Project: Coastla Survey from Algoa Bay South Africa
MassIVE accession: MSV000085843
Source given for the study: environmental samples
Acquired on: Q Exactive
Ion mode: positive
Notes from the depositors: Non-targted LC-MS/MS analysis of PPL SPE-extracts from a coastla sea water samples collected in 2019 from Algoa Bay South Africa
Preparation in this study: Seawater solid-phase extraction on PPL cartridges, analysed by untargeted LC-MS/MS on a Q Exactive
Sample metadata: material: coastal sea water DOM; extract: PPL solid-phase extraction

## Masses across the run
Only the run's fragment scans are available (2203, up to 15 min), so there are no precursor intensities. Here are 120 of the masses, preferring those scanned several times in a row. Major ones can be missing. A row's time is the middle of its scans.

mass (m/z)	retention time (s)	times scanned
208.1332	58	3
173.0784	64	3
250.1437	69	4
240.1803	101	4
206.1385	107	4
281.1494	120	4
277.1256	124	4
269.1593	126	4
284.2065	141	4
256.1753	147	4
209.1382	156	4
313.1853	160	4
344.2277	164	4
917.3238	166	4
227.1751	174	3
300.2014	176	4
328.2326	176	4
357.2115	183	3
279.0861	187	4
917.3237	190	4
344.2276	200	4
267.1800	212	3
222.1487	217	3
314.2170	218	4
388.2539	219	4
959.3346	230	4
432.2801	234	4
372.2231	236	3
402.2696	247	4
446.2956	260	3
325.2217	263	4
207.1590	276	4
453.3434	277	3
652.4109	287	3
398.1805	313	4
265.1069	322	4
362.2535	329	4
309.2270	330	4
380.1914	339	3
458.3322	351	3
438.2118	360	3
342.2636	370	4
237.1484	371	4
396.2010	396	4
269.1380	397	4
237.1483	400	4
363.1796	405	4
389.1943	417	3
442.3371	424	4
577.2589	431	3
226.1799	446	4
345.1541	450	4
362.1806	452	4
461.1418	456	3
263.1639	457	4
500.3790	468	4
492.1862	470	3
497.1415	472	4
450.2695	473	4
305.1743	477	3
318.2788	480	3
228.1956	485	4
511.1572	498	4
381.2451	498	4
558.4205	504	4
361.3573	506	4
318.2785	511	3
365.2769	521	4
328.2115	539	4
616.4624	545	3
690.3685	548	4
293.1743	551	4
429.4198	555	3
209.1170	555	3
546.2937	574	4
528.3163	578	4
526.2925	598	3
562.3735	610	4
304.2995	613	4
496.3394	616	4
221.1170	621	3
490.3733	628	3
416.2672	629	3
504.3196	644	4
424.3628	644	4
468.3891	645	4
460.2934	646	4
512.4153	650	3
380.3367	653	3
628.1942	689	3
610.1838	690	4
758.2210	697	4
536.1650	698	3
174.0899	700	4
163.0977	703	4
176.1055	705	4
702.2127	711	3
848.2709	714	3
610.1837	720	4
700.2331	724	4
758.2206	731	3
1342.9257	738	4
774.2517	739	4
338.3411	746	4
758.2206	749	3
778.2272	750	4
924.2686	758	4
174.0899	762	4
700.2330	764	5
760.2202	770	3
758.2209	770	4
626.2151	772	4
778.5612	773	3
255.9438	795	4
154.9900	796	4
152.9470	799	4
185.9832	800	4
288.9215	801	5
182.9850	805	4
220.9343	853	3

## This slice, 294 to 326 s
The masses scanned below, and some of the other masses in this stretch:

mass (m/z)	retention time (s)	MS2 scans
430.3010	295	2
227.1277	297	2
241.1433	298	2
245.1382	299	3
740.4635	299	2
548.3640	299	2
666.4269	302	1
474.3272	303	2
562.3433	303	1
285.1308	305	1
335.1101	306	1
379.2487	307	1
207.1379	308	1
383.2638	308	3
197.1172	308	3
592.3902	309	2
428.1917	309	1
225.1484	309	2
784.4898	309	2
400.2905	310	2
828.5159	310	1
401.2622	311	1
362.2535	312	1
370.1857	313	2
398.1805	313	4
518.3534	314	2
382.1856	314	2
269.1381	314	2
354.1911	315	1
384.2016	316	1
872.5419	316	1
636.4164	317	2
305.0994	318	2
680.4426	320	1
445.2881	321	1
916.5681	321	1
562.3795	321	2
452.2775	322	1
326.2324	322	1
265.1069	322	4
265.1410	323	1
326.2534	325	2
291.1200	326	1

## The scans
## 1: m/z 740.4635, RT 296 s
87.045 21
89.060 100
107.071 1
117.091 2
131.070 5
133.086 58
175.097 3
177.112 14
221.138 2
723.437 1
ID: [M+NH4]+ of C32H66O17, probably HO-PEG16-OH, OCCOCCOCCOCCOCCOCCOCCOCCOCCOCCOCCOCCOCCOCCOCCOCCO. Estimated probability 0.84. Class: Organooxygen compounds.
Ranked candidates for C32H66O17 [M+NH4]+: HO-PEG16-OH, OCCOCCOCCOCCOCCOCCOCCOCCOCCOCCOCCOCCOCCOCCOCCOCCO: 0.84 | other: 0.16
Annotated peaks: 87.045 = C4H7O2+ | 89.060 = C4H9O2+ (piece *CCOCCO) | 131.070 = C6H11O3+ | 133.086 = C6H13O3+ (piece *CCOCCOCCO) | 177.112 = C8H17O4+ (piece *CCOCCOCCOCCO)

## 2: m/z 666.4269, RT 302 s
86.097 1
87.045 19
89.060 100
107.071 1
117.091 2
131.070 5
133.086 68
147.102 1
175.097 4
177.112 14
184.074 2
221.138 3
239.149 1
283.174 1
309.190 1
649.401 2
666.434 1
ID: Ion C29H64NO15+, likely [M+NH4]+ of C29H60O15; structure open. Estimated probability 0.83. Class: Organooxygen compounds.
Ranked candidates for C29H60O15 [M+NH4]+: COCCOCCOCCOCCOCCOCCOCCOCCOCCOCCOCCOCCOCCOCCO: 0.16 | OCCOCCOCCOCCOCCOCCOCCCOCCOCCOCCOCCOCCOCCOCCO (in silico): 0.06 | other: 0.78
Annotated peaks: 87.045 = C4H7O2+ | 89.060 = C4H9O2+ | 131.070 = C6H11O3+ | 133.086 = C6H13O3+ | 175.097 = C8H15O4+ | 177.112 = C8H17O4+ | 666.434 = C29H64NO15+ (precursor)

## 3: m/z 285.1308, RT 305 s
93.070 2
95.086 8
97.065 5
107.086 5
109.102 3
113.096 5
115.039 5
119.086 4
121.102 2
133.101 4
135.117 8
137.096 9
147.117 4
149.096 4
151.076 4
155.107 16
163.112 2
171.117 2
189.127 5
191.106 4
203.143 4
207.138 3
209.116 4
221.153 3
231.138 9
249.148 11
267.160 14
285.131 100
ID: Ion formula probably C12H22NaO6+. This ion alone may not settle the call. Estimated probability 0.60.
Annotated peaks: 93.070 = C7H9+ | 95.086 = C7H11+ (C5H11NaO6 lost) | 97.065 = C6H9O+ (C6H13NaO5 lost) | 107.086 = C8H11+ | 109.102 = C8H13+ (C4H9NaO6 lost) | 113.096 = C7H13O+ (C5H9NaO5 lost) | 115.039 = C5H7O3+ (C7H15NaO3 lost) | 119.086 = C9H11+ | 121.102 = C9H13+ | 133.101 = C10H13+ | 135.117 = C10H15+ | 137.096 = C9H13O+ | 147.117 = C11H15+ | 149.096 = C10H13O+ | 151.076 = C9H11O2+ | 155.107 = C9H15O2+ (C3H7NaO4 lost) | 163.112 = C11H15O+ | 191.106 = C12H15O2+ | 209.116 = C10H18NaO3+ (C2H4O3 lost) | 285.131 = C12H22NaO6+ (precursor)

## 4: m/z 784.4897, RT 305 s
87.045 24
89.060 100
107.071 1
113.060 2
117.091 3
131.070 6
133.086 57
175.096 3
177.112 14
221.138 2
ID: [M+NH4]+ of C34H70O18, probably HO-PEG17-OH, OCCOCCOCCOCCOCCOCCOCCOCCOCCOCCOCCOCCOCCOCCOCCOCCOCCO. Estimated probability 0.87. Class: Organooxygen compounds.
Ranked candidates for C34H70O18 [M+NH4]+: HO-PEG17-OH, OCCOCCOCCOCCOCCOCCOCCOCCOCCOCCOCCOCCOCCOCCOCCOCCOCCO: 0.87 | other: 0.13
Annotated peaks: 87.045 = C4H7O2+ | 89.060 = C4H9O2+ (piece *CCOCCO) | 131.070 = C6H11O3+ | 133.086 = C6H13O3+ (piece *CCOCCOCCO) | 177.112 = C8H17O4+ (piece *CCOCCOCCOCCO)

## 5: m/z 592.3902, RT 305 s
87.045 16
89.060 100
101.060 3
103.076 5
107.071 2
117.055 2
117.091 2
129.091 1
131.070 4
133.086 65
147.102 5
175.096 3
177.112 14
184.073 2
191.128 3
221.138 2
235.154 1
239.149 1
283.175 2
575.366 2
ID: [M+NH4]+ of C26H54O13; a weak lead is OCCOCCOCCOCCOCCOCCCCOCCOCCOCCOCCOCCOCCO or something close to it. Estimated probability 0.50. Class: Organooxygen compounds.
Annotated peaks: 87.045 = C4H7O2+ | 89.060 = C4H9O2+ | 103.076 = C5H11O2+ | 131.070 = C6H11O3+ | 133.086 = C6H13O3+ | 147.102 = C7H15O3+ | 177.112 = C8H17O4+

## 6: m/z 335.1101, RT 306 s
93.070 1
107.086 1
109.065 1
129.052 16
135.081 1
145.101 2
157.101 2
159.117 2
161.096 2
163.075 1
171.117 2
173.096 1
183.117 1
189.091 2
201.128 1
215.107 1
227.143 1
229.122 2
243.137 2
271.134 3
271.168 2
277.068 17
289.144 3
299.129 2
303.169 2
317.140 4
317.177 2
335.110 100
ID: Ion C15H20NaO7+, likely [M+Na]+ of C15H20O7; structure open.

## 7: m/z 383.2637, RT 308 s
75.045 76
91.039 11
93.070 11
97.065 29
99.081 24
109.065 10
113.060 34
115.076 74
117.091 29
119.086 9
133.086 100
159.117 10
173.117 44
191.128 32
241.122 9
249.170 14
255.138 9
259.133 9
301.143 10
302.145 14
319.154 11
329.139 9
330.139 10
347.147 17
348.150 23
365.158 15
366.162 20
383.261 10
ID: Ion C18H39O8+, likely [M+H]+ of C18H38O8; structure open. Estimated probability 0.89.
Annotated peaks: 75.045 = C3H7O2+ | 91.039 = C3H7O3+ | 93.070 = C7H9+ | 97.065 = C6H9O+ | 99.081 = C6H11O+ | 109.065 = C7H9O+ | 113.060 = C6H9O2+ | 115.076 = C6H11O2+ | 117.091 = C6H13O2+ | 119.086 = C9H11+ | 133.086 = C6H13O3+ | 159.117 = C12H15+ | 173.117 = C9H17O3+ | 191.128 = C9H19O4+ (C9H20O4 lost) | 249.170 = C12H25O5+ (C6H14O3 lost) | 383.261 = C18H39O8+ (precursor)

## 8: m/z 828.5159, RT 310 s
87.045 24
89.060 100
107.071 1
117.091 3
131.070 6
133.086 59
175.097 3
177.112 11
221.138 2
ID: [M+NH4]+ of C36H74O19, probably OCCOCCOCCOCCOCCOCCOCCOCCOCCOCCOCCOCCOCCOCCOCCOCCOCCOCCO. Estimated probability 0.70. Class: Organooxygen compounds.
Ranked candidates for C36H74O19 [M+NH4]+: OCCOCCOCCOCCOCCOCCOCCOCCOCCOCCOCCOCCOCCOCCOCCOCCOCCOCCO: 0.70 | other: 0.30
Annotated peaks: 87.045 = C4H7O2+ | 89.060 = C4H9O2+ (piece *CCOCCO) | 131.070 = C6H11O3+ | 133.086 = C6H13O3+ (piece *CCOCCOCCO) | 177.112 = C8H17O4+ (piece *CCOCCOCCOCCO)

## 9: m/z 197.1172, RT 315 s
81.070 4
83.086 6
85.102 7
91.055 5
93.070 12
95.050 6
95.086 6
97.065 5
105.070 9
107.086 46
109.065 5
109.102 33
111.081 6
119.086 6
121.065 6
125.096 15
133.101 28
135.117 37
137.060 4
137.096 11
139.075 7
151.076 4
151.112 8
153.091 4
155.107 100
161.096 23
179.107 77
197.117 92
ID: Tentatively Loliolide, CC1(C)CC(O)CC2(C)OC(=O)C=C12 (C11H16O3, [M+H]+). Estimated probability 0.54.
Ranked candidates for C11H16O3 [M+H]+: Loliolide, CC1(C)CC(O)CC2(C)OC(=O)C=C12: 0.54 | 2-acetyl-4,4,6-trimethylcyclohexane-1,3-dione, CC(=O)C1C(=O)C(C)CC(C)(C)C1=O: 0.03 | other: 0.43
Annotated peaks: 81.070 = C6H9+ (C5H8O3 lost) | 83.086 = C6H11+ (C5H6O3 lost) | 85.102 = C6H13+ (C5H4O3 lost) | 91.055 = C7H7+ (C4H10O3 lost) | 93.070 = C7H9+ (C4H8O3 lost) | 95.050 = C6H7O+ (C5H10O2 lost) | 95.086 = C7H11+ (C4H6O3 lost) | 97.065 = C6H9O+ (C5H8O2 lost) | 105.070 = C8H9+ (C3H8O3 lost) | 107.086 = C8H11+ (C3H6O3 lost) | 109.065 = C7H9O+ (C4H8O2 lost) | 109.102 = C8H13+ (C3H4O3 lost) | 111.081 = C7H11O+ (C4H6O2 lost) | 119.086 = C9H11+ (C2H6O3 lost) | 121.065 = C8H9O+ (C3H8O2 lost) | 125.096 = C8H13O+ (C3H4O2 lost) | 133.101 = C10H13+ (CH2O2 + H2O lost) | 135.117 = C10H15+ (CH2O3 lost) | 137.060 = C8H9O2+ (C3H8O lost) | 137.096 = C9H13O+ (C2H4O2 lost) | 139.075 = C8H11O2+ (C3H6O lost) | 151.112 = C10H15O+ (CH2O2 lost) | 153.091 = C9H13O2+ (C2H4O lost) | 155.107 = C9H15O2+ (C2H2O lost) | 161.096 = C11H13O+ (2 H2O lost) | 179.107 = C11H15O2+ (H2O lost) | 197.117 = C11H17O3+ (precursor)

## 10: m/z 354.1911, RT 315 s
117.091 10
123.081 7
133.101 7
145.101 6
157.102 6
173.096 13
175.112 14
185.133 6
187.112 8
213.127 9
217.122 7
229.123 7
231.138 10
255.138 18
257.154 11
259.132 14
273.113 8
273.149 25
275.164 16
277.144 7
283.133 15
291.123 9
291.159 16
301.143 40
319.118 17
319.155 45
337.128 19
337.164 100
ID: Ion C18H28NO6+, likely [M+NH4]+ of C18H24O6; structure open. Estimated probability 1.00.
Annotated peaks: 117.091 = C6H13O2+ | 123.081 = C8H11O+ | 133.101 = C10H13+ | 145.101 = C11H13+ | 157.102 = C12H13+ (C6H15NO6 lost) | 173.096 = C12H13O+ (C6H15NO5 lost) | 175.112 = C12H15O+ (C6H13NO5 lost) | 185.133 = C14H17+ (C4H11NO6 lost) | 187.112 = C13H15O+ (C5H13NO5 lost) | 213.127 = C15H17O+ | 217.122 = C14H17O2+ (C4H11NO4 lost) | 229.123 = C15H17O2+ | 231.138 = C15H19O2+ (C3H9NO4 lost) | 255.138 = C17H19O2+ | 257.154 = C17H21O2+ | 273.113 = C16H17O4+ | 273.149 = C17H21O3+ | 277.144 = C16H21O4+ (C2H7NO2 lost) | 283.133 = C18H19O3+ | 291.123 = C16H19O5+ | 291.159 = C17H23O4+ (CH5NO2 lost) | 301.143 = C18H21O4+ (2 H2O + NH3 lost) | 319.155 = C18H23O5+ (H2O + NH3 lost)

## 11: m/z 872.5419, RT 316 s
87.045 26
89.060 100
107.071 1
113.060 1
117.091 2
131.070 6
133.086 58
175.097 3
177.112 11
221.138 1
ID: [M+NH4]+ of C38H78O20, probably OCCOCCOCCOCCOCCOCCOCCOCCOCCOCCOCCOCCOCCOCCOCCOCCOCCOCCOCCO. Estimated probability 0.73. Class: Organooxygen compounds.
Ranked candidates for C38H78O20 [M+NH4]+: OCCOCCOCCOCCOCCOCCOCCOCCOCCOCCOCCOCCOCCOCCOCCOCCOCCOCCOCCO: 0.73 | other: 0.27
Annotated peaks: 87.045 = C4H7O2+ | 89.060 = C4H9O2+ (piece *CCOCCO) | 131.070 = C6H11O3+ | 133.086 = C6H13O3+ (piece *CCOCCOCCO) | 177.112 = C8H17O4+ (piece *CCOCCOCCOCCO)

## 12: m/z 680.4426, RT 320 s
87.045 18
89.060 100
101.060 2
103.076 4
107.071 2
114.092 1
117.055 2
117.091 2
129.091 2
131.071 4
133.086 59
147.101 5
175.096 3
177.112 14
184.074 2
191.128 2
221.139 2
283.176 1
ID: [M+NH4]+ of C30H62O15; a weak lead is OCCOCCOCCOCCOCCOCCOCCCCOCCOCCOCCOCCOCCOCCOCCO or something close to it. Estimated probability 0.52. Class: Organooxygen compounds.
Annotated peaks: 87.045 = C4H7O2+ | 89.060 = C4H9O2+ | 103.076 = C5H11O2+ | 131.071 = C6H11O3+ | 133.086 = C6H13O3+ | 147.101 = C7H15O3+ | 177.112 = C8H17O4+

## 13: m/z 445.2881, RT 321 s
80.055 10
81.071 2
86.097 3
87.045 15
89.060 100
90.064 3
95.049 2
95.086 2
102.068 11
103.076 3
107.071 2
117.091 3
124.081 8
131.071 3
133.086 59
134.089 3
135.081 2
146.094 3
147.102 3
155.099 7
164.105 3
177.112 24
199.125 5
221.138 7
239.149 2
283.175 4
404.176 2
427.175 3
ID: By mass alone: 133.086 C6H13O3+, 89.060 C4H9O2+, 87.045 C4H7O2+. Often a marker: 133.086 (polyethylene glycol unit), 89.060 (polyethylene glycol unit); isomers are possible.

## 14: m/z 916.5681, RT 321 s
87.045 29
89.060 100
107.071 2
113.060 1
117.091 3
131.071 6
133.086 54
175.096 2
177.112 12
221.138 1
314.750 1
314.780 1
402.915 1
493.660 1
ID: [M+NH4]+ of C40H82O21, probably OCCOCCOCCOCCOCCOCCOCCOCCOCCOCCOCCOCCOCCOCCOCCOCCOCCOCCOCCOCCO. Estimated probability 0.77. Class: Organooxygen compounds.
Ranked candidates for C40H82O21 [M+NH4]+: OCCOCCOCCOCCOCCOCCOCCOCCOCCOCCOCCOCCOCCOCCOCCOCCOCCOCCOCCOCCO: 0.77 | other: 0.23
Annotated peaks: 87.045 = C4H7O2+ | 89.060 = C4H9O2+ (piece *CCOCCO) | 131.071 = C6H11O3+ | 133.086 = C6H13O3+ (piece *CCOCCOCCO) | 177.112 = C8H17O4+ (piece *CCOCCOCCOCCO)

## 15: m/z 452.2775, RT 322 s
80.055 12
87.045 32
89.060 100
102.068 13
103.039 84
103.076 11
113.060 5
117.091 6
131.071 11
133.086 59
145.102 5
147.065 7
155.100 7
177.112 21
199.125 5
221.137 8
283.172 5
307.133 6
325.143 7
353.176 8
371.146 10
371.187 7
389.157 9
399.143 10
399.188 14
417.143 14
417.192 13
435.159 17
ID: By mass alone: 147.065 C6H11O4+, 133.086 C6H13O3+, 131.071 C6H11O3+, 117.091 C6H13O2+, 113.060 C6H9O2+, 103.076 C5H11O2+, 103.039 C4H7O3+, 89.060 C4H9O2+, 87.045 C4H7O2+. Often a marker: 133.086 (polyethylene glycol unit), 89.060 (polyethylene glycol unit); isomers are possible. Tentative formulas, best first: C21H43NO7P+, score 0.15.

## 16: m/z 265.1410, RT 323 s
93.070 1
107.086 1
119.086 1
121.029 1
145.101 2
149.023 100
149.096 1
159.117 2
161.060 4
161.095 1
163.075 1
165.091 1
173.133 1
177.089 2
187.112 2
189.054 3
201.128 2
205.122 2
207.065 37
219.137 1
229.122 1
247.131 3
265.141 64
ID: Ion formula probably C13H22NaO4+. This scan alone may not settle the call. Much of the strong signal is not assigned to this ion.

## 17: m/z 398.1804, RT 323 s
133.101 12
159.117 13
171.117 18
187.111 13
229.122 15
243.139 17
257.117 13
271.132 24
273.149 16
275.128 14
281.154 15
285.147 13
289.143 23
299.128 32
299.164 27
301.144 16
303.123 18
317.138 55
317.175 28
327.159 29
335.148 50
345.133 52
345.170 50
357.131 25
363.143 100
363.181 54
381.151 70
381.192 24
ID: Ion C19H28NO8+, likely [M+NH4]+ of C19H24O8; structure open.

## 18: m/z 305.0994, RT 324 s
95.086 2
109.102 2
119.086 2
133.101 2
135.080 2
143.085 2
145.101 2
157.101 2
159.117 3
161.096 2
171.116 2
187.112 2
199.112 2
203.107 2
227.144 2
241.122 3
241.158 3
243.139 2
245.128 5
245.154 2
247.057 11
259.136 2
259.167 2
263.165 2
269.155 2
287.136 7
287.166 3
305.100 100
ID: Ion C14H18NaO6+, likely [M+Na]+ of C14H18O6; structure open. Estimated probability 0.77.
Annotated peaks: 95.086 = C7H11+ | 109.102 = C8H13+ (C6H5NaO6 lost) | 119.086 = C9H11+ (C5H7NaO6 lost) | 133.101 = C10H13+ (C4H5NaO6 lost) | 135.080 = C9H11O+ (C5H7NaO5 lost) | 143.085 = C11H11+ (C3H7NaO6 lost) | 145.101 = C11H13+ (C3H5NaO6 lost) | 157.101 = C12H13+ (C2H5NaO6 lost) | 159.117 = C12H15+ (C2H3NaO6 lost) | 161.096 = C11H13O+ (C3H5NaO5 lost) | 187.112 = C13H15O+ (CH3NaO5 lost) | 203.107 = C13H15O2+ (CH3NaO4 lost) | 247.057 = C11H12NaO5+ (C3H6O lost) | 305.100 = C14H18NaO6+ (precursor)

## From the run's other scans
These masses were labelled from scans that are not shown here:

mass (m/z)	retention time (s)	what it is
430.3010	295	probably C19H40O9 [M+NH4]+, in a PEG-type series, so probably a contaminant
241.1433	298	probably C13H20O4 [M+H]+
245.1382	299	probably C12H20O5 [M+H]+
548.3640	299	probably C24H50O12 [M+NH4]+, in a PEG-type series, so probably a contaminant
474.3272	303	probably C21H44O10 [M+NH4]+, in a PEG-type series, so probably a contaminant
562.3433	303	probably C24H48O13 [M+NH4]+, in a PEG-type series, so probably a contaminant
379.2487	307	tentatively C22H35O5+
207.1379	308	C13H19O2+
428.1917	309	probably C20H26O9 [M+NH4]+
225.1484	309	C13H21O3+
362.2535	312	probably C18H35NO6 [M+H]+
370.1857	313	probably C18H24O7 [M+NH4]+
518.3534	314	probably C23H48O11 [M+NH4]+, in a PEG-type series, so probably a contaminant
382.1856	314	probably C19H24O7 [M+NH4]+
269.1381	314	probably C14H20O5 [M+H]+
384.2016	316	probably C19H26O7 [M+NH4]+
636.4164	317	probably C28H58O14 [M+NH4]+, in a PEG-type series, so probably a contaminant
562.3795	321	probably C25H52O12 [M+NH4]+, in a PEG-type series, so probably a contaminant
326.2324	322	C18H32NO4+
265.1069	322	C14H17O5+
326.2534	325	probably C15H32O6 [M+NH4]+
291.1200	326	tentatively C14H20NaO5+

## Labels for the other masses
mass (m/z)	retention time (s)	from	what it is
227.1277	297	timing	probably [M+H-H2O]+ of the molecule that gives 245.1382 (C12H20O5)
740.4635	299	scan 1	likely HO-PEG16-OH, C32H66O17 [M+NH4]+, usually a lab contaminant
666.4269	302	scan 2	probably C29H60O15 [M+NH4]+, in a PEG-type series, so probably a contaminant
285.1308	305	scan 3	tentatively C12H22NaO6+
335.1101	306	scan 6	probably C15H20O7 [M+Na]+
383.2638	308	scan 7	probably C18H38O8 [M+H]+
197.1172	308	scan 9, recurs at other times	tentatively Loliolide, C11H16O3 [M+H]+ (perhaps background, or a peak's tail)
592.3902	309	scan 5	tentatively OCCOCCOCCOCCOCCOCCCCOCCOCCOCCOCCOCCOCCO or an isomer, C26H54O13 [M+NH4]+, usually a lab contaminant
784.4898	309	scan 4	likely HO-PEG17-OH, C34H70O18 [M+NH4]+, usually a lab contaminant
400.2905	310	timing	probably [M+NH4]+ of the molecule that gives 383.2638 (C18H38O8)
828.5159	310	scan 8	likely OCCOCCOCCOCCOCCOCCOCCOCCOCCOCCOCCOCCOCCOCCOCCOCCOCCOCCO, C36H74O19 [M+NH4]+, usually a lab contaminant
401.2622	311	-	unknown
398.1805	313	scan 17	probably C19H24O8 [M+NH4]+
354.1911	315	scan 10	probably C18H24O6 [M+NH4]+
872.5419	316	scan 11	likely OCCOCCOCCOCCOCCOCCOCCOCCOCCOCCOCCOCCOCCOCCOCCOCCOCCOCCOCCO, C38H78O20 [M+NH4]+, usually a lab contaminant
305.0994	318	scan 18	probably C14H18O6 [M+Na]+
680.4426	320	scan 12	tentatively OCCOCCOCCOCCOCCOCCOCCCCOCCOCCOCCOCCOCCOCCOCCO or an isomer, C30H62O15 [M+NH4]+, usually a lab contaminant
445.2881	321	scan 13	unknown
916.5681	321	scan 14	likely OCCOCCOCCOCCOCCOCCOCCOCCOCCOCCOCCOCCOCCOCCOCCOCCOCCOCCOCCOCCO, C40H82O21 [M+NH4]+, usually a lab contaminant
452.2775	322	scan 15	unknown
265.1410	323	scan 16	tentatively C13H22NaO4+ (the spectrum may be mixed)

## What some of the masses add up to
- At 299 s, 2 masses probably come from one molecule, C12H20O5: 245.1382 [M+H]+ and 227.1277 [M+H-H2O]+.
- At 308 s, 2 masses probably come from one molecule, C18H38O8: 383.2638 [M+H]+ and 400.2905 [M+NH4]+.